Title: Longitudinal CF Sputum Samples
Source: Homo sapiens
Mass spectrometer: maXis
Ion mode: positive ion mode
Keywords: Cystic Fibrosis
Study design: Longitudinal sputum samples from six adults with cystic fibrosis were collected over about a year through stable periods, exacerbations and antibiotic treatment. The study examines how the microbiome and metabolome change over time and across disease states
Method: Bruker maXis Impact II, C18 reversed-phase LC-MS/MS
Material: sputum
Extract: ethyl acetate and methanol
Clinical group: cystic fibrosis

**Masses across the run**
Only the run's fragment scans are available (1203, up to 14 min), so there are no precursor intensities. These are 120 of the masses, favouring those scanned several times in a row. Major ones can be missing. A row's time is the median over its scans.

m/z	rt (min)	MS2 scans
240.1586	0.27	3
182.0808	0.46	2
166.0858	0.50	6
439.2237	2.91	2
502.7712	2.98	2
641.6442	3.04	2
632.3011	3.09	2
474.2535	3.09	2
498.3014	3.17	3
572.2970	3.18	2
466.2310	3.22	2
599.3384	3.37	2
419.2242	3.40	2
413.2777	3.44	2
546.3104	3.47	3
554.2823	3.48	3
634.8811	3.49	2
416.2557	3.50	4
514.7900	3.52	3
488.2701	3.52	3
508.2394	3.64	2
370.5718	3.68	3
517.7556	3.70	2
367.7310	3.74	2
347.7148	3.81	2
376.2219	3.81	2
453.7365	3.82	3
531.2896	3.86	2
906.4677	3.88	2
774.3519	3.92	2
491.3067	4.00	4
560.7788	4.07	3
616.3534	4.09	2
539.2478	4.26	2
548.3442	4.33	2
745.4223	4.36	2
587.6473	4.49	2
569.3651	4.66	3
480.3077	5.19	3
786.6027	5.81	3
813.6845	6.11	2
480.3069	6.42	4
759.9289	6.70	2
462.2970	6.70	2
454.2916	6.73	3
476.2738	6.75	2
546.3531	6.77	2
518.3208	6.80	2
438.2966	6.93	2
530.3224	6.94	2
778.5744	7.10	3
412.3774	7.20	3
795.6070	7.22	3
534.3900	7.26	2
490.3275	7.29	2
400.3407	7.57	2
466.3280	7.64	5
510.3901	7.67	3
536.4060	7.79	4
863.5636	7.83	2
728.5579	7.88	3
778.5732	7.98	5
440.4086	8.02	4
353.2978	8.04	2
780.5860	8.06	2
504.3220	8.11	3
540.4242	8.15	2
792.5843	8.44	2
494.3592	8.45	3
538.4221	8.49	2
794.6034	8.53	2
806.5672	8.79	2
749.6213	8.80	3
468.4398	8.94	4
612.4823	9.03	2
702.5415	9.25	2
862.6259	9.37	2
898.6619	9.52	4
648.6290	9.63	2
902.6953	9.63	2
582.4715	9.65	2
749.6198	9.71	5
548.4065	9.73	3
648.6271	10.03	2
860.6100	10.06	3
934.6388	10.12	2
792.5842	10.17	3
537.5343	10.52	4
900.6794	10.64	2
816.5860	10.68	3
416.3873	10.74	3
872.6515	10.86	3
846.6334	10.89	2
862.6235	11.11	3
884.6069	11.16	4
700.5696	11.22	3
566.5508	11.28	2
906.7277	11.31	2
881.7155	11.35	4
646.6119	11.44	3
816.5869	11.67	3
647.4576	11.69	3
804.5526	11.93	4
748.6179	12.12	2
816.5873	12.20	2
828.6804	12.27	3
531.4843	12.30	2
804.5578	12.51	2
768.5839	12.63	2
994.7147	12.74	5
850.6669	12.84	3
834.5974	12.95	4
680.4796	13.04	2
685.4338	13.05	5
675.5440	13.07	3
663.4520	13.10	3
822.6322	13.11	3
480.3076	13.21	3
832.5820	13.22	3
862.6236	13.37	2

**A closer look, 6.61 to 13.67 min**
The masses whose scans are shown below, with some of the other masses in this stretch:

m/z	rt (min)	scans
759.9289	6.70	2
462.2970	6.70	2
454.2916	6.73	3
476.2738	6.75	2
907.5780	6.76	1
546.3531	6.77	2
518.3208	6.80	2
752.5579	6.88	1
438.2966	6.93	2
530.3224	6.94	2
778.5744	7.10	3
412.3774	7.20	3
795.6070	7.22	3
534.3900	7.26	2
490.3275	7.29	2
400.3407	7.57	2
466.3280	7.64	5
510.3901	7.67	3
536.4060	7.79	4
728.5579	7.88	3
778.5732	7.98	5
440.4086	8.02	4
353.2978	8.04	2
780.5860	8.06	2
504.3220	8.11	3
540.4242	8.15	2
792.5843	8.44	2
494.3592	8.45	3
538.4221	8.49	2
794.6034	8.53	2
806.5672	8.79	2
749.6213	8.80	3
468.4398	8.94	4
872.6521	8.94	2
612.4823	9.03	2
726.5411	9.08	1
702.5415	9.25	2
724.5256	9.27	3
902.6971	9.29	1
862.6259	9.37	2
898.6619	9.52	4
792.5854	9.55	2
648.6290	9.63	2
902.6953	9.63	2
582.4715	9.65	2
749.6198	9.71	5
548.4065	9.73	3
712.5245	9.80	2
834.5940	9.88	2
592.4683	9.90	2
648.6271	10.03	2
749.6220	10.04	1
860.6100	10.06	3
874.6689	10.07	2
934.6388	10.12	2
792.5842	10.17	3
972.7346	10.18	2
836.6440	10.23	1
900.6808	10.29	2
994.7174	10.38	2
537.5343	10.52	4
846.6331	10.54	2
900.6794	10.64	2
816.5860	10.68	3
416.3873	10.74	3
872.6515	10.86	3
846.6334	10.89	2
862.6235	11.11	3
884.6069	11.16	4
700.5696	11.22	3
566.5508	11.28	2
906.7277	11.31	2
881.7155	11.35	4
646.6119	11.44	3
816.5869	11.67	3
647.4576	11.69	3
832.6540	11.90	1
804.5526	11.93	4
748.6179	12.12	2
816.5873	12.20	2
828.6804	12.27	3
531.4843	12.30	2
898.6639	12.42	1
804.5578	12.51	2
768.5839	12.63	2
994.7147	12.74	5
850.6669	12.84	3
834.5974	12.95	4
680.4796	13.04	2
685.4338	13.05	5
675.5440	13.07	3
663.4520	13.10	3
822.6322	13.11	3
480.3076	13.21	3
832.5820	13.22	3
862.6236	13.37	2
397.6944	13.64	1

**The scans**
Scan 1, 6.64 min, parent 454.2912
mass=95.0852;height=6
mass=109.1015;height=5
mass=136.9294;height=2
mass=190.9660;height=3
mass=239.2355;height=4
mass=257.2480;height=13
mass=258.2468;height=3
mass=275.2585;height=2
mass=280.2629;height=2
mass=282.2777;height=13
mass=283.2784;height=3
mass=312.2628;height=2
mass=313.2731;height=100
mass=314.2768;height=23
Fragments are those of a lysophosphatidylethanolamine. Mass fits LPE 16:0, C21H44NO7P, as [M+H]+.
Peak assignments:
- 95.0852: C7H11+
- 109.1015: C8H13+
- 239.2355: C16H31O+
- 257.2480: C16H33O2+
- 282.2777: C18H36NO+
- 313.2731: C19H37O3+

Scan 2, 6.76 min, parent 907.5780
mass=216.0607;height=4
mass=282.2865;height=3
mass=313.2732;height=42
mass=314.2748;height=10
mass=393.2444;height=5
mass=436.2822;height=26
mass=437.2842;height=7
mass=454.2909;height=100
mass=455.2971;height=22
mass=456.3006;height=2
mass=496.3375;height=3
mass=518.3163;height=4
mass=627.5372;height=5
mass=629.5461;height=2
Elutes with scan 1, and the two masses fit one molecule, C21H44NO7P, as [M+H]+ there and [2M+H]+ here. The ion is then C42H89N2O14P2+.
Peak assignments:
- 313.2732: C19H37O3+
- 454.2909: C21H45NO7P+

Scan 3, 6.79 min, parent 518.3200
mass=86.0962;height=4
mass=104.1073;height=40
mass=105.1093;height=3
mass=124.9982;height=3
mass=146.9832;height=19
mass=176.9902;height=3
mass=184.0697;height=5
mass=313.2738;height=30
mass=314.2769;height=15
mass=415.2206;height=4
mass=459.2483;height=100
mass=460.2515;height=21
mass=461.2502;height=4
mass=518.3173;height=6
C24H50NO7P, [M+Na]+: LPC 16:0 or an isomer (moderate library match).
Peak assignments:
- 86.0962: C5H12N+
- 104.1073: C5H14NO+
- 146.9832: C4H4O4P+
- 313.2738: C19H37O3+
- 415.2206: C19H37NaO6P+
- 459.2483: C21H41NaO7P+ (loss of C3H9N)
- 518.3173: C24H50NNaO7P+ precursor

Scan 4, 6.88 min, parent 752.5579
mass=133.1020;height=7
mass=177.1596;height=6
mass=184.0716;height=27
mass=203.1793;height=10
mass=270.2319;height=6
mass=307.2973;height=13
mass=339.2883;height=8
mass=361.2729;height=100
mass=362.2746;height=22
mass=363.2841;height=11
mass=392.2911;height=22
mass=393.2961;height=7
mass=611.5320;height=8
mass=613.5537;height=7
Ion formula C43H79NO7P+; adduct and structure open. (p = 1.00).
Peak assignments:
- 203.1793: C15H23+
- 307.2973: C21H39O+
- 339.2883: C21H39O3+
- 361.2729: C23H37O3+
- 392.2911: C20H43NO4P+
- 613.5537: C41H73O3+

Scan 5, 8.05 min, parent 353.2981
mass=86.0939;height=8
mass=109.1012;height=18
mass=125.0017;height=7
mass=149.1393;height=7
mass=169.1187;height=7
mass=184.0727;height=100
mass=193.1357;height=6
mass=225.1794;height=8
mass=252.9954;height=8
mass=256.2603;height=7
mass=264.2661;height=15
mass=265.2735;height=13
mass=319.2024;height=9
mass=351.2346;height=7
Small ions: 149.1393 C5H17N4O+, 109.1012 C8H13+.

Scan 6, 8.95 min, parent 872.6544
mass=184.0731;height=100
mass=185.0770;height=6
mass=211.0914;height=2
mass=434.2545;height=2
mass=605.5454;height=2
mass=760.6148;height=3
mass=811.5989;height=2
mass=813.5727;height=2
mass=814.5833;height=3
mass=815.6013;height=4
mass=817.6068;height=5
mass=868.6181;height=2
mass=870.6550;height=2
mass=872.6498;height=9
ether phosphatidylcholine; PC O-44:8; C52H90NO7P; [M+H]+. Only the total of carbons and double bonds is known.
Peak assignments:
- 817.6068: C49H86O7P+ (loss of C3H5N)
- 872.6498: C52H91NO7P+ precursor

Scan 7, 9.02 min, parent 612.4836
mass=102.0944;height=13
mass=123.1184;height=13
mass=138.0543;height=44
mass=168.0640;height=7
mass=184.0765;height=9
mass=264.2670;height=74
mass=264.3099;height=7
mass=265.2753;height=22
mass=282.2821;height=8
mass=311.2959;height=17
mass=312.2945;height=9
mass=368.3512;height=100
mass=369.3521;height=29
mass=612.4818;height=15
Best ion formula, uncertain: C35H66NO7+. A better scan would help confirm this. (p = 0.77).
Peak assignments:
- 138.0543: C7H8NO2+
- 264.2670: C18H34N+
- 368.3512: C23H46NO2+
- 612.4818: C35H66NO7+ precursor

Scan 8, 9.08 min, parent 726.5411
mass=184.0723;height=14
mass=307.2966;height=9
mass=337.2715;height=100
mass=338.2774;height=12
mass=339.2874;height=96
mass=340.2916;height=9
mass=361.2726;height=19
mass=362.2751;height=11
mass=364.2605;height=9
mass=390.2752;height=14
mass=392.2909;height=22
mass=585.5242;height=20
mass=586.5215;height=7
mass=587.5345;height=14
Ion formula C41H77NO7P+; adduct and structure open. (p = 0.99). Likely class: Glycerophospholipids.
Peak assignments:
- 337.2715: C21H37O3+
- 339.2874: C21H39O3+
- 361.2726: C23H37O3+
- 390.2752: C20H41NO4P+
- 392.2909: C20H43NO4P+
- 585.5242: C39H69O3+

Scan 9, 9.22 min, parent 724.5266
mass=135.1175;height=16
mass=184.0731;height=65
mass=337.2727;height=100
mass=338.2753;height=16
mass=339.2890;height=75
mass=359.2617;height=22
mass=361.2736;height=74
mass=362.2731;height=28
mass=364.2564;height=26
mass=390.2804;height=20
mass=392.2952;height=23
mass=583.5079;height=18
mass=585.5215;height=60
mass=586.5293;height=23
Best ion formula, uncertain: C41H75NO7P+. A better scan would help confirm this. (p = 0.87).
Peak assignments:
- 337.2727: C21H37O3+
- 339.2890: C21H39O3+
- 361.2736: C23H37O3+
- 392.2952: C27H38NO+
- 583.5079: C39H67O3+
- 585.5215: C39H69O3+

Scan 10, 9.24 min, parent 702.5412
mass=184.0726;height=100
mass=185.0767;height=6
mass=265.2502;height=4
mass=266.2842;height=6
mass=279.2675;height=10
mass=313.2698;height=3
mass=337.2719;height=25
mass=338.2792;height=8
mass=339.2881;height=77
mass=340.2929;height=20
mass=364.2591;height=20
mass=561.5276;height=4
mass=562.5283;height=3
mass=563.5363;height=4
Ion formula C39H77NO7P+; adduct and structure open. (p = 1.00).
Peak assignments:
- 266.2842: C18H36N+
- 279.2675: C19H35O+
- 337.2719: C21H37O3+
- 338.2792: C17H41NO3P+
- 339.2881: C21H39O3+
- 364.2591: C18H39NO4P+

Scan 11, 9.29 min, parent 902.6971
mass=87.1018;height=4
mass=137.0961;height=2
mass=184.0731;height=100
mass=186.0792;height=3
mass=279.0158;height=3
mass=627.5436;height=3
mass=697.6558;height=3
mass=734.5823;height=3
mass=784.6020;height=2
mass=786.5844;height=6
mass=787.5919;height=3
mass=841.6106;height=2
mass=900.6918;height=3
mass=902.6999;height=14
Best ion formula, uncertain: C54H97NO7P+. (p = 0.67)

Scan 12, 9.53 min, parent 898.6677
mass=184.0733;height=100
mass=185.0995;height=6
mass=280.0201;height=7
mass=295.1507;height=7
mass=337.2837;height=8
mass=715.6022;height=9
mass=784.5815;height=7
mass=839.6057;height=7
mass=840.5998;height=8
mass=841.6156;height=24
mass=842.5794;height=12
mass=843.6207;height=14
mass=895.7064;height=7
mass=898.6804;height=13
A weak lead: PC 46:7, C54H94NO8P, [M+H-H2O]+. (p = 0.59).
Peak assignments:
- 715.6022: C49H79O3+
- 843.6207: C51H88O7P+ (loss of C3H5N)

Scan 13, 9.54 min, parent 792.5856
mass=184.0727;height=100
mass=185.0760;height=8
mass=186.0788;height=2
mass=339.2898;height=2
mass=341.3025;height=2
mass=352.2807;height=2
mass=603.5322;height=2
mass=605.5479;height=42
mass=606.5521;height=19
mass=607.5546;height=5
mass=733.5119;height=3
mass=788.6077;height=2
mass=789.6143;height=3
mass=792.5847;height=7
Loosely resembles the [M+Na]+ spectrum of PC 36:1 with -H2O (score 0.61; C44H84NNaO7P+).

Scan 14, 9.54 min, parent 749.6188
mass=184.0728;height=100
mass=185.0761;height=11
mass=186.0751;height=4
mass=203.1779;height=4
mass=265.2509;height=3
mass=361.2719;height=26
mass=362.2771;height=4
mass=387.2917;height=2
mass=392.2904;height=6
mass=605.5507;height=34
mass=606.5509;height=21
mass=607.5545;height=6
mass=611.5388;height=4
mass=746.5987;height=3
Best ion formula, uncertain: C41H86N2O7P+. This ion alone may not settle the call. (p = 0.72).
Peak assignments:
- 361.2719: C23H37O3+
- 392.2904: C20H43NO4P+

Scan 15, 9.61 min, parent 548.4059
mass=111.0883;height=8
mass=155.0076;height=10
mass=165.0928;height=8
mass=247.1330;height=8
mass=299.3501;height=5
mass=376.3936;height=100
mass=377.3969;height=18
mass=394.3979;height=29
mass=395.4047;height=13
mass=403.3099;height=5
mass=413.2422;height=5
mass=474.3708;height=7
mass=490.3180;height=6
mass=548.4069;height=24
A weak lead: LPE O-24:2, C29H58NO6P, [M+H]+. A better scan would help confirm this. (p = 0.69).
Peak assignments:
- 247.1330: C15H19O3+
- 376.3936: C26H50N+
- 474.3708: C26H53NO4P+ (loss of C3H6O2)
- 548.4069: C29H59NO6P+ precursor

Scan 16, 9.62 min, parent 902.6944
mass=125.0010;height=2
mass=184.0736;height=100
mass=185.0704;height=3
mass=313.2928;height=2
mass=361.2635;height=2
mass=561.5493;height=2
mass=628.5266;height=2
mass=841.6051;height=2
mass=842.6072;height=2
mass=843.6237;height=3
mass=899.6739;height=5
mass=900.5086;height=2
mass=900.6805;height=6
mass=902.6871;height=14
Best ion formula, uncertain: C54H97NO7P+. (p = 0.67)

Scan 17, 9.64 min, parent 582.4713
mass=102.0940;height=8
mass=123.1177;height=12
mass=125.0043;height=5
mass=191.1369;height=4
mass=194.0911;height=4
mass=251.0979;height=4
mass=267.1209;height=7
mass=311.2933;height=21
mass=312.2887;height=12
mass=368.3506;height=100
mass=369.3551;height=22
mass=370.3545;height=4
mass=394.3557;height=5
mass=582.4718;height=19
Best ion formula, uncertain: C34H64NO6+. A better scan would help confirm this. (p = 0.78).
Peak assignments:
- 267.1209: C14H19O5+
- 311.2933: C20H39O2+
- 312.2887: C19H38NO2+
- 368.3506: C23H46NO2+
- 582.4718: C34H64NO6+ precursor

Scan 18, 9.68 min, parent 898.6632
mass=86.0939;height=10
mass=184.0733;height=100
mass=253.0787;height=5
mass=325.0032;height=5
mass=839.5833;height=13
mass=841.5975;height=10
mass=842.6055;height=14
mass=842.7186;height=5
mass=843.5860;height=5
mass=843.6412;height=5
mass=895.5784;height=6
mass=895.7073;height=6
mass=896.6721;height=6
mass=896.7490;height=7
Best ion formula, uncertain: C54H93NO7P+. A better scan would help confirm this. (p = 0.73).
Peak assignments:
- 841.5975: C50H84NO7P+•
- 842.6055: C50H85NO7P+ (loss of C4H8)

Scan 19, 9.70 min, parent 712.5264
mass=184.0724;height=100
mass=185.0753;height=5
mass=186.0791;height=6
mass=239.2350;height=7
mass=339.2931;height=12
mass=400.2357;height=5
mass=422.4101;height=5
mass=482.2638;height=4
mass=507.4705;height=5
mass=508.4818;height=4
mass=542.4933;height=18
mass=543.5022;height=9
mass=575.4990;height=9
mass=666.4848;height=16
[M+H]+ of PC O-32:4, C40H74NO7P (rule-based lipid annotation).
Peak assignments:
- 239.2350: C16H31O+
- 542.4933: C36H64NO2+
- 575.4990: C37H67O4+
- 666.4848: C38H69NO6P+ (loss of C2H6O)

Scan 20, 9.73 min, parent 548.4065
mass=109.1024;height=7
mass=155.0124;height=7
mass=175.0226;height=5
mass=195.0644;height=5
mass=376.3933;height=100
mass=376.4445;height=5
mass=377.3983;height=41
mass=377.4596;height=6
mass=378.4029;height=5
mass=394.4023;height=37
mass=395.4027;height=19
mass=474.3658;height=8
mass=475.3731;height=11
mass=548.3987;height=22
Probably LPE O-24:2, C29H58NO6P, as [M+H]+. (p = 0.78).
Peak assignments:
- 376.3933: C26H50N+
- 394.4023: C26H52NO+

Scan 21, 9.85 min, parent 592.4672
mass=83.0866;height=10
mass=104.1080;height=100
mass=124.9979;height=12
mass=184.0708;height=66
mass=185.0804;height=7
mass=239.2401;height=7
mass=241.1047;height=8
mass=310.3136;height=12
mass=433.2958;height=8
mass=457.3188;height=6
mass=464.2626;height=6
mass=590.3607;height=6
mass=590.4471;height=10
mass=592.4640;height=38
Ion formula C32H67NO6P+; adduct and structure open. A better scan would help confirm this.

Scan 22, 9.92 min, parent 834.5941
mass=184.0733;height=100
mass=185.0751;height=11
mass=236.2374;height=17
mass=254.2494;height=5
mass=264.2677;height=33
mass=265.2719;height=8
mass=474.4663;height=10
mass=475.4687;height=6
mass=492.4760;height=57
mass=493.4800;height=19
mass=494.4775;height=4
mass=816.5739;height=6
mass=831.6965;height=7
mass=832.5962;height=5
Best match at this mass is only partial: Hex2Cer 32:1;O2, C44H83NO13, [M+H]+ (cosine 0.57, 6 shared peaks).

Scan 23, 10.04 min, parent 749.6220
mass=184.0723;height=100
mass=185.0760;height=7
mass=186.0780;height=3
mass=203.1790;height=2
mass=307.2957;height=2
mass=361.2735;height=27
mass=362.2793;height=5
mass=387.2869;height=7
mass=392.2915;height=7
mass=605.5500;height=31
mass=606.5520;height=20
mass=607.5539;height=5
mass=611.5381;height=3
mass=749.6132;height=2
A weak lead: PC O-34:0, C42H86NO7P, [M+H]+. The selected precursor is its M+1 isotope peak. (p = 0.52)

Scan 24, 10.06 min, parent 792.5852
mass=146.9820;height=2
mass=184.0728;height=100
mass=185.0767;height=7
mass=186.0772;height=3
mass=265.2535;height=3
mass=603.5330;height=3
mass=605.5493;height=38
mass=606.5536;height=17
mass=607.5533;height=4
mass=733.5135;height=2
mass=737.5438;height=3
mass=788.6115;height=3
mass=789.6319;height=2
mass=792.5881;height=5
Likely formula C46H82NO7P ([M+H]+, ion C46H83NO7P+). (p = 0.72). Likely class: Glycerophospholipids. A better scan would help confirm this.
Peak assignments:
- 605.5493: C39H73O4+
- 792.5881: C46H83NO7P+ precursor

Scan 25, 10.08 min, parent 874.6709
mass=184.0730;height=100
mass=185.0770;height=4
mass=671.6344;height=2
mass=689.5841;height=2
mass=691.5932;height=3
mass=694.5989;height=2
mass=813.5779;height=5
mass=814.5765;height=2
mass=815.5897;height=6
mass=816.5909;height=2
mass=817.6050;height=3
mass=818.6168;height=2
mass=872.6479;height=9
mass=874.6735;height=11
A weak lead: PC O-44:7, C52H92NO7P, [M+H]+. A better scan would help confirm this. (p = 0.69).
Peak assignments:
- 815.5897: C49H84O7P+ (loss of C3H9N)
- 874.6735: C52H93NO7P+ precursor

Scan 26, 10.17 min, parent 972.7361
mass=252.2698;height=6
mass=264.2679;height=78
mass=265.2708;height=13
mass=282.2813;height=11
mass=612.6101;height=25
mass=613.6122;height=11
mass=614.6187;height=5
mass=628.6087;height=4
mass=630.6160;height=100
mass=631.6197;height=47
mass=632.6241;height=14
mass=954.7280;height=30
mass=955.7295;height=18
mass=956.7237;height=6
Ion formula C54H102NO13+; adduct and structure open. (p = 0.90). Likely class: Sphingolipids. A better scan would help confirm this.
Peak assignments:
- 264.2679: C18H34N+
- 614.6187: C42H80NO+
- 630.6160: C42H80NO2+
- 955.7295: C54H101NO12+•

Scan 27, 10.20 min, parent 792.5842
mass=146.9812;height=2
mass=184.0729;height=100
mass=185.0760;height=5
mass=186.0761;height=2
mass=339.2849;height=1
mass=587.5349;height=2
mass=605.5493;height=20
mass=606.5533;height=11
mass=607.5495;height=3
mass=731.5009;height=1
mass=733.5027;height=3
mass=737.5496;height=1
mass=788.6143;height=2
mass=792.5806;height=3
Best ion formula, uncertain: C46H83NO7P+. A better scan would help confirm this. (p = 0.53).
Peak assignments:
- 605.5493: C39H73O4+
- 792.5806: C46H83NO7P+ precursor

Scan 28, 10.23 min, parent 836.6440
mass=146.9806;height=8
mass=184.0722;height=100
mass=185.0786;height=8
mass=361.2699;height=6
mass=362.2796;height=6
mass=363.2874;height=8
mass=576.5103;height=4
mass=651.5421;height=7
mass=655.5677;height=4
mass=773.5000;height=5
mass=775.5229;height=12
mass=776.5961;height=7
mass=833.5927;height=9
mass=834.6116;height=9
Best ion formula, uncertain: C49H89NO7P+.

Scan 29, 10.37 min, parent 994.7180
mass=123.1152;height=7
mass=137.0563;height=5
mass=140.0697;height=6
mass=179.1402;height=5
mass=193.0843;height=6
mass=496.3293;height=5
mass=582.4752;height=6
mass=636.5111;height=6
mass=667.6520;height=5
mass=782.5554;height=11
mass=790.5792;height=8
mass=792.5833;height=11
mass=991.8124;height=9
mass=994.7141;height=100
Probably Hex2Cer 42:2;O2, C54H101NO13, as [M+Na]+. This ion alone may not settle the call. (p = 0.81).
Peak assignments:
- 137.0563: C6H10NaO2+
- 140.0697: C7H10NO2+
- 179.1402: C10H20NaO+
- 782.5554: C44H78O11+•
- 790.5792: C44H81NNaO9+
- 792.5833: C42H82NO12+
- 994.7141: C54H101NNaO13+ precursor

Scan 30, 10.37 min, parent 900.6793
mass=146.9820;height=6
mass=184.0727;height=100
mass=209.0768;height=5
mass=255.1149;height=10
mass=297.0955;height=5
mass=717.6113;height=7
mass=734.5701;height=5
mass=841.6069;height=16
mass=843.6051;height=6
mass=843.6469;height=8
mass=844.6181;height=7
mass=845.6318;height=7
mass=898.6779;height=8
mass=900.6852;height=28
A weak lead: PC O-46:8, C54H94NO7P, [M+H]+. A better scan would help confirm this. (p = 0.69).
Peak assignments:
- 841.6069: C51H86O7P+ (loss of C3H9N)
- 844.6181: C50H87NO7P+ (loss of C4H8)

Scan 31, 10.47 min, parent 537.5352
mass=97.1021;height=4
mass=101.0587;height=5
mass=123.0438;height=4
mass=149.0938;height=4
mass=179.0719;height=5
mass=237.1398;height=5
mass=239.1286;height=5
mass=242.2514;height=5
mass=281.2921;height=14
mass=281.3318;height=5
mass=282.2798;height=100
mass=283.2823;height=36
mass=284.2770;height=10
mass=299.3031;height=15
Likely formula C34H68N2O2 ([M+H]+, ion C34H69N2O2+). A better scan would help confirm this. (p = 0.76).
Peak assignments:
- 101.0587: C5H9O2+
- 123.0438: C7H7O2+
- 282.2798: C18H36NO+
Ranked candidates for C34H68N2O2 [M+H]+:
- N-[2-(hexadecanoylamino)ethyl]hexadecanamide, CCCCCCCCCCCCCCCC(=O)NCCNC(=O)CCCCCCCCCCCCCCC: 0.15
- 2-hexyl-N-[2-(2-hexyldecanoylamino)ethyl]decanamide, CCCCCCCCC(CCCCCC)C(=O)NCCNC(=O)C(CCCCCC)CCCCCCCC: 0.03
- other: 0.82

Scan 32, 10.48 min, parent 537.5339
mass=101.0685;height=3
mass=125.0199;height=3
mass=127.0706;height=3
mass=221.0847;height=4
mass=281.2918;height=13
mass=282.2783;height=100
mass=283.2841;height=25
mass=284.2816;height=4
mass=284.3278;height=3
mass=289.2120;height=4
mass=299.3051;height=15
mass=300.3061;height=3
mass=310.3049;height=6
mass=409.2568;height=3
Likely formula C34H68N2O2 ([M+H]+, ion C34H69N2O2+). A better scan would help confirm this. (p = 0.76).
Peak assignments:
- 282.2783: C18H36NO+
- 299.3051: C18H39N2O+
Ranked candidates for C34H68N2O2 [M+H]+:
- N-[2-(hexadecanoylamino)ethyl]hexadecanamide, CCCCCCCCCCCCCCCC(=O)NCCNC(=O)CCCCCCCCCCCCCCC: 0.15
- 2-hexyl-N-[2-(2-hexyldecanoylamino)ethyl]decanamide, CCCCCCCCC(CCCCCC)C(=O)NCCNC(=O)C(CCCCCC)CCCCCCCC: 0.03
- other: 0.82

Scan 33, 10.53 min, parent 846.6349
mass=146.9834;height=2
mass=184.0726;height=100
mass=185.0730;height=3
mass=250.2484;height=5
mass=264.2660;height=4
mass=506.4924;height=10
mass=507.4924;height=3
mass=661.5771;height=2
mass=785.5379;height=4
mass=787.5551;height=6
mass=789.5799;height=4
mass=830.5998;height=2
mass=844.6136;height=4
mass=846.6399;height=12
A weak lead: PC O-42:7, C50H88NO7P, [M+H]+. A better scan would help confirm this. (p = 0.69).
Peak assignments:
- 506.4924: C33H64NO2+
- 846.6399: C50H89NO7P+ precursor

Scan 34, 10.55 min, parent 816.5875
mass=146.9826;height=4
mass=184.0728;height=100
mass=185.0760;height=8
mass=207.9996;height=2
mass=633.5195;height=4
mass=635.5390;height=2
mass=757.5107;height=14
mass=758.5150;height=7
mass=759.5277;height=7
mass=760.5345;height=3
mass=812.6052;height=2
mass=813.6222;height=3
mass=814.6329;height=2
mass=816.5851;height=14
Best ion formula, uncertain: C46H84NNaO7P+. (p = 0.85). Likely class: Glycerophospholipids.
Peak assignments:
- 757.5107: C43H75NaO7P+ (loss of C3H9N)
- 759.5277: C43H77NaO7P+ (loss of C3H7N)
- 816.5851: C46H84NNaO7P+ precursor

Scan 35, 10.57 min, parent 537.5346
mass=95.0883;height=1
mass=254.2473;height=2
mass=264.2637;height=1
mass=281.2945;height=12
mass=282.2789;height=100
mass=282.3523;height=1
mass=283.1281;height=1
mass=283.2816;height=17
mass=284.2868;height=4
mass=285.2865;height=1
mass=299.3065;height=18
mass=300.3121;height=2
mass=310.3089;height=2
[M+H]+ of C34H68N2O2; a weak lead is N-[2-(hexadecanoylamino)ethyl]hexadecanamide, CCCCCCCCCCCCCCCC(=O)NCCNC(=O)CCCCCCCCCCCCCCC or something close to it. (p = 0.68).
Peak assignments:
- 281.2945: C18H37N2+
- 282.2789: C18H36NO+

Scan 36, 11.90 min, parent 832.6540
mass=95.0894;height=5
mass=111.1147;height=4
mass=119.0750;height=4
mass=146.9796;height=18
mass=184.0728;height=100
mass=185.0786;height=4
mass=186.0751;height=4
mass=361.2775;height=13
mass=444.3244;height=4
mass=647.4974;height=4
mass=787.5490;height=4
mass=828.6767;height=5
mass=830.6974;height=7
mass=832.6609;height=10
Probably PC O-42:5, C50H92NO7P, as [M+H-H2O]+. (p = 0.75)

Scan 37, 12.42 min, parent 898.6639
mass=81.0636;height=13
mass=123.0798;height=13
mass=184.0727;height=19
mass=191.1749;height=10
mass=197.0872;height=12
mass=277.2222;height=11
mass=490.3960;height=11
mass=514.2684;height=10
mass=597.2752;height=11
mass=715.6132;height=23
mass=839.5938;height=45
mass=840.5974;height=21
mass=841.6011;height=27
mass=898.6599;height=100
Best ion formula, uncertain: C52H94NNaO7P+. This ion alone may not settle the call.

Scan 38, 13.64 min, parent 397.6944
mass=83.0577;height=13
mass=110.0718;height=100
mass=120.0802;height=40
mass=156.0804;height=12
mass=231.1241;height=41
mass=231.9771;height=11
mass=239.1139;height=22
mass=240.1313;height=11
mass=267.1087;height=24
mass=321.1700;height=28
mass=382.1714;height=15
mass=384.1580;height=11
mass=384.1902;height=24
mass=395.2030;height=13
Small ions: 156.0804 C11H10N+, 120.0802 C8H10N+. Commonly read as 120.0802 (phenylalanine immonium), though other structures fit.

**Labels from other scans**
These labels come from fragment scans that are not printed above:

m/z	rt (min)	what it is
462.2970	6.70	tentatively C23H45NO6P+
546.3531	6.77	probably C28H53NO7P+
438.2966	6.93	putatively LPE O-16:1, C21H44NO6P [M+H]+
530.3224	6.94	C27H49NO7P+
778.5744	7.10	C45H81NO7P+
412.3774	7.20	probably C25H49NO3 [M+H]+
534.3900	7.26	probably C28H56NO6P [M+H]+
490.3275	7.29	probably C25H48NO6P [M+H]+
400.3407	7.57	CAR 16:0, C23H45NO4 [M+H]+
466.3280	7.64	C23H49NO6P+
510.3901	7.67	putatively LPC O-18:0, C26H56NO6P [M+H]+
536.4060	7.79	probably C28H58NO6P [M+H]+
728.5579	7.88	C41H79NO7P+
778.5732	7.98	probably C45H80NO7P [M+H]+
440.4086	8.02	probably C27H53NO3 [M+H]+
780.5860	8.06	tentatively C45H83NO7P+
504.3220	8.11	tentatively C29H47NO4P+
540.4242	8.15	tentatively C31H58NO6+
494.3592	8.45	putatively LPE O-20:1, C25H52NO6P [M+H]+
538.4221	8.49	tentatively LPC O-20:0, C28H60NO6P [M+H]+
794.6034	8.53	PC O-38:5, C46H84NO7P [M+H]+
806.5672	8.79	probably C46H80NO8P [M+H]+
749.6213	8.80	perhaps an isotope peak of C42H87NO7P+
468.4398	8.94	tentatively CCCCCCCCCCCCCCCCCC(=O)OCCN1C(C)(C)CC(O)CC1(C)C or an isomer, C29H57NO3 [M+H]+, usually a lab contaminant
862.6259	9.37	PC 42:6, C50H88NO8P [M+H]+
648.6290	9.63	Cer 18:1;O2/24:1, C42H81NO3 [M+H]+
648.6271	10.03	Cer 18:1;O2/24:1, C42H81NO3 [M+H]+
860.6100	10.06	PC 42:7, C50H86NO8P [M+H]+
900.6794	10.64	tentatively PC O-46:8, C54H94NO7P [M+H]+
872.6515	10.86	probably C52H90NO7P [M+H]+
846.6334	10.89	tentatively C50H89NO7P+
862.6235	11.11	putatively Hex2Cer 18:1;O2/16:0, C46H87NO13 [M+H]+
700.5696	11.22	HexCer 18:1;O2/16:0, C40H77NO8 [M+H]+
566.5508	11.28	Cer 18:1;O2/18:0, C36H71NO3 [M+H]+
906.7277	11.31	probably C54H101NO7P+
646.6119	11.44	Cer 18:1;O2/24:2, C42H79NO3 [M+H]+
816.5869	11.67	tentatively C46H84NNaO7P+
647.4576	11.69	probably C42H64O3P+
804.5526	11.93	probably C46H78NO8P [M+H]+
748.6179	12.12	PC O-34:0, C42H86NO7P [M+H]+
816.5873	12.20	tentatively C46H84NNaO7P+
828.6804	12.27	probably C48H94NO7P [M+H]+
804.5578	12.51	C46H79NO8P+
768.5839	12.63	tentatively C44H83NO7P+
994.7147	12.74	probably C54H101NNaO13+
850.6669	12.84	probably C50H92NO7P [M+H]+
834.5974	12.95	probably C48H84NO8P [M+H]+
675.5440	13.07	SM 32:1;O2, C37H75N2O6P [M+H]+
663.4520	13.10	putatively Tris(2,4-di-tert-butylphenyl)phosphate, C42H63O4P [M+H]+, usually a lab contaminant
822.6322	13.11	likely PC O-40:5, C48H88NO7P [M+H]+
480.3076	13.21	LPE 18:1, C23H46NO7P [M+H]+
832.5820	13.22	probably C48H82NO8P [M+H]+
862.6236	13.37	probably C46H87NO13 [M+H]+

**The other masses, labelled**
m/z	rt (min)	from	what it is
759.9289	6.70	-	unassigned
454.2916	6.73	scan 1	LPE 16:0, C21H44NO7P [M+H]+
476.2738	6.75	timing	probably [M+Na]+ of the molecule that gives 454.2916 (LPE 16:0)
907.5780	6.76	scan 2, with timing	probably [2M+H]+ of the molecule that gives 454.2916 (LPE 16:0)
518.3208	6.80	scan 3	tentatively LPC 16:0 or an isomer, C24H50NO7P [M+Na]+
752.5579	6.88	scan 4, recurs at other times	C43H79NO7P+ (perhaps background, or a peak's tail)
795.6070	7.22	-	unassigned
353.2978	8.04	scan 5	unassigned
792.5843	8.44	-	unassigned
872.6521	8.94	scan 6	PC O-44:8, C52H90NO7P [M+H]+
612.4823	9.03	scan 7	tentatively C35H66NO7+
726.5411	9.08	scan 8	C41H77NO7P+
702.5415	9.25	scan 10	C39H77NO7P+
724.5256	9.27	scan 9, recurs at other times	tentatively C41H75NO7P+ (perhaps background, or a peak's tail)
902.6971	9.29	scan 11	tentatively C54H97NO7P+
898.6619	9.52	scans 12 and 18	tentatively PC 46:7, C54H94NO8P [M+H-H2O]+
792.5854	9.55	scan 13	unassigned
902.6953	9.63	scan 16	tentatively C54H97NO7P+
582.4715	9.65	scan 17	tentatively C34H64NO6+
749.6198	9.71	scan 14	tentatively C41H86N2O7P+
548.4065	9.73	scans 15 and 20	likely LPE O-24:2, C29H58NO6P [M+H]+
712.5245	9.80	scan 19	PC O-32:4, C40H74NO7P [M+H]+
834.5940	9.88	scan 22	unassigned
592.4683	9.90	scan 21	probably C32H67NO6P+
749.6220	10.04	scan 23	perhaps an isotope peak of C42H87NO7P+
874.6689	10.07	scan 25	tentatively PC O-44:7, C52H92NO7P [M+H]+
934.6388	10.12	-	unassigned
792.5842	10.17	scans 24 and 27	probably C46H82NO7P [M+H]+
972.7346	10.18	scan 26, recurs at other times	probably C54H102NO13+ (perhaps background, or a peak's tail)
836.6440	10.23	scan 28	perhaps an isotope peak of C49H89NO7P+
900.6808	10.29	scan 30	tentatively PC O-46:8, C54H94NO7P [M+H]+
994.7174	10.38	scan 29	likely Hex2Cer 42:2;O2, C54H101NO13 [M+Na]+
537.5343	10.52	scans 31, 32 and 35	tentatively N-[2-(hexadecanoylamino)ethyl]hexadecanamide or an isomer, C34H68N2O2 [M+H]+, usually a lab contaminant
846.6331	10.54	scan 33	tentatively PC O-42:7, C50H88NO7P [M+H]+
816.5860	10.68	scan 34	tentatively C46H84NNaO7P+
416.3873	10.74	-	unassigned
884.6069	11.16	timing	probably [M+Na]+ of the molecule that gives 862.6235 (putatively Hex2Cer 18:1;O2/16:0)
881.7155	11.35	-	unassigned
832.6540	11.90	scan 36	likely PC O-42:5, C50H92NO7P [M+H-H2O]+
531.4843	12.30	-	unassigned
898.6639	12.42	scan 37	tentatively C52H94NNaO7P+
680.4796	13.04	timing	probably [M+NH4]+ of the molecule that gives 663.4520 (putatively Tris(2,4-di-tert-butylphenyl)phosphate), usually a lab contaminant
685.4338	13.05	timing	probably [M+Na]+ of the molecule that gives 663.4520 (putatively Tris(2,4-di-tert-butylphenyl)phosphate), usually a lab contaminant
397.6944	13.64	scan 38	unassigned

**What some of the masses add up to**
- At 6.73 min, 3 masses probably come from one molecule, LPE 16:0 (C21H44NO7P): 454.2916 [M+H]+, 476.2738 [M+Na]+ and 907.5780 [2M+H]+.
- At 11.11 min, 2 masses probably come from one molecule, putatively Hex2Cer 18:1;O2/16:0 (C46H87NO13): 862.6235 [M+H]+ and 884.6069 [M+Na]+.
- At 13.10 min, 3 masses probably come from one molecule, putatively Tris(2,4-di-tert-butylphenyl)phosphate (C42H63O4P), usually a lab contaminant: 663.4520 [M+H]+, 685.4338 [M+Na]+ and 680.4796 [M+NH4]+.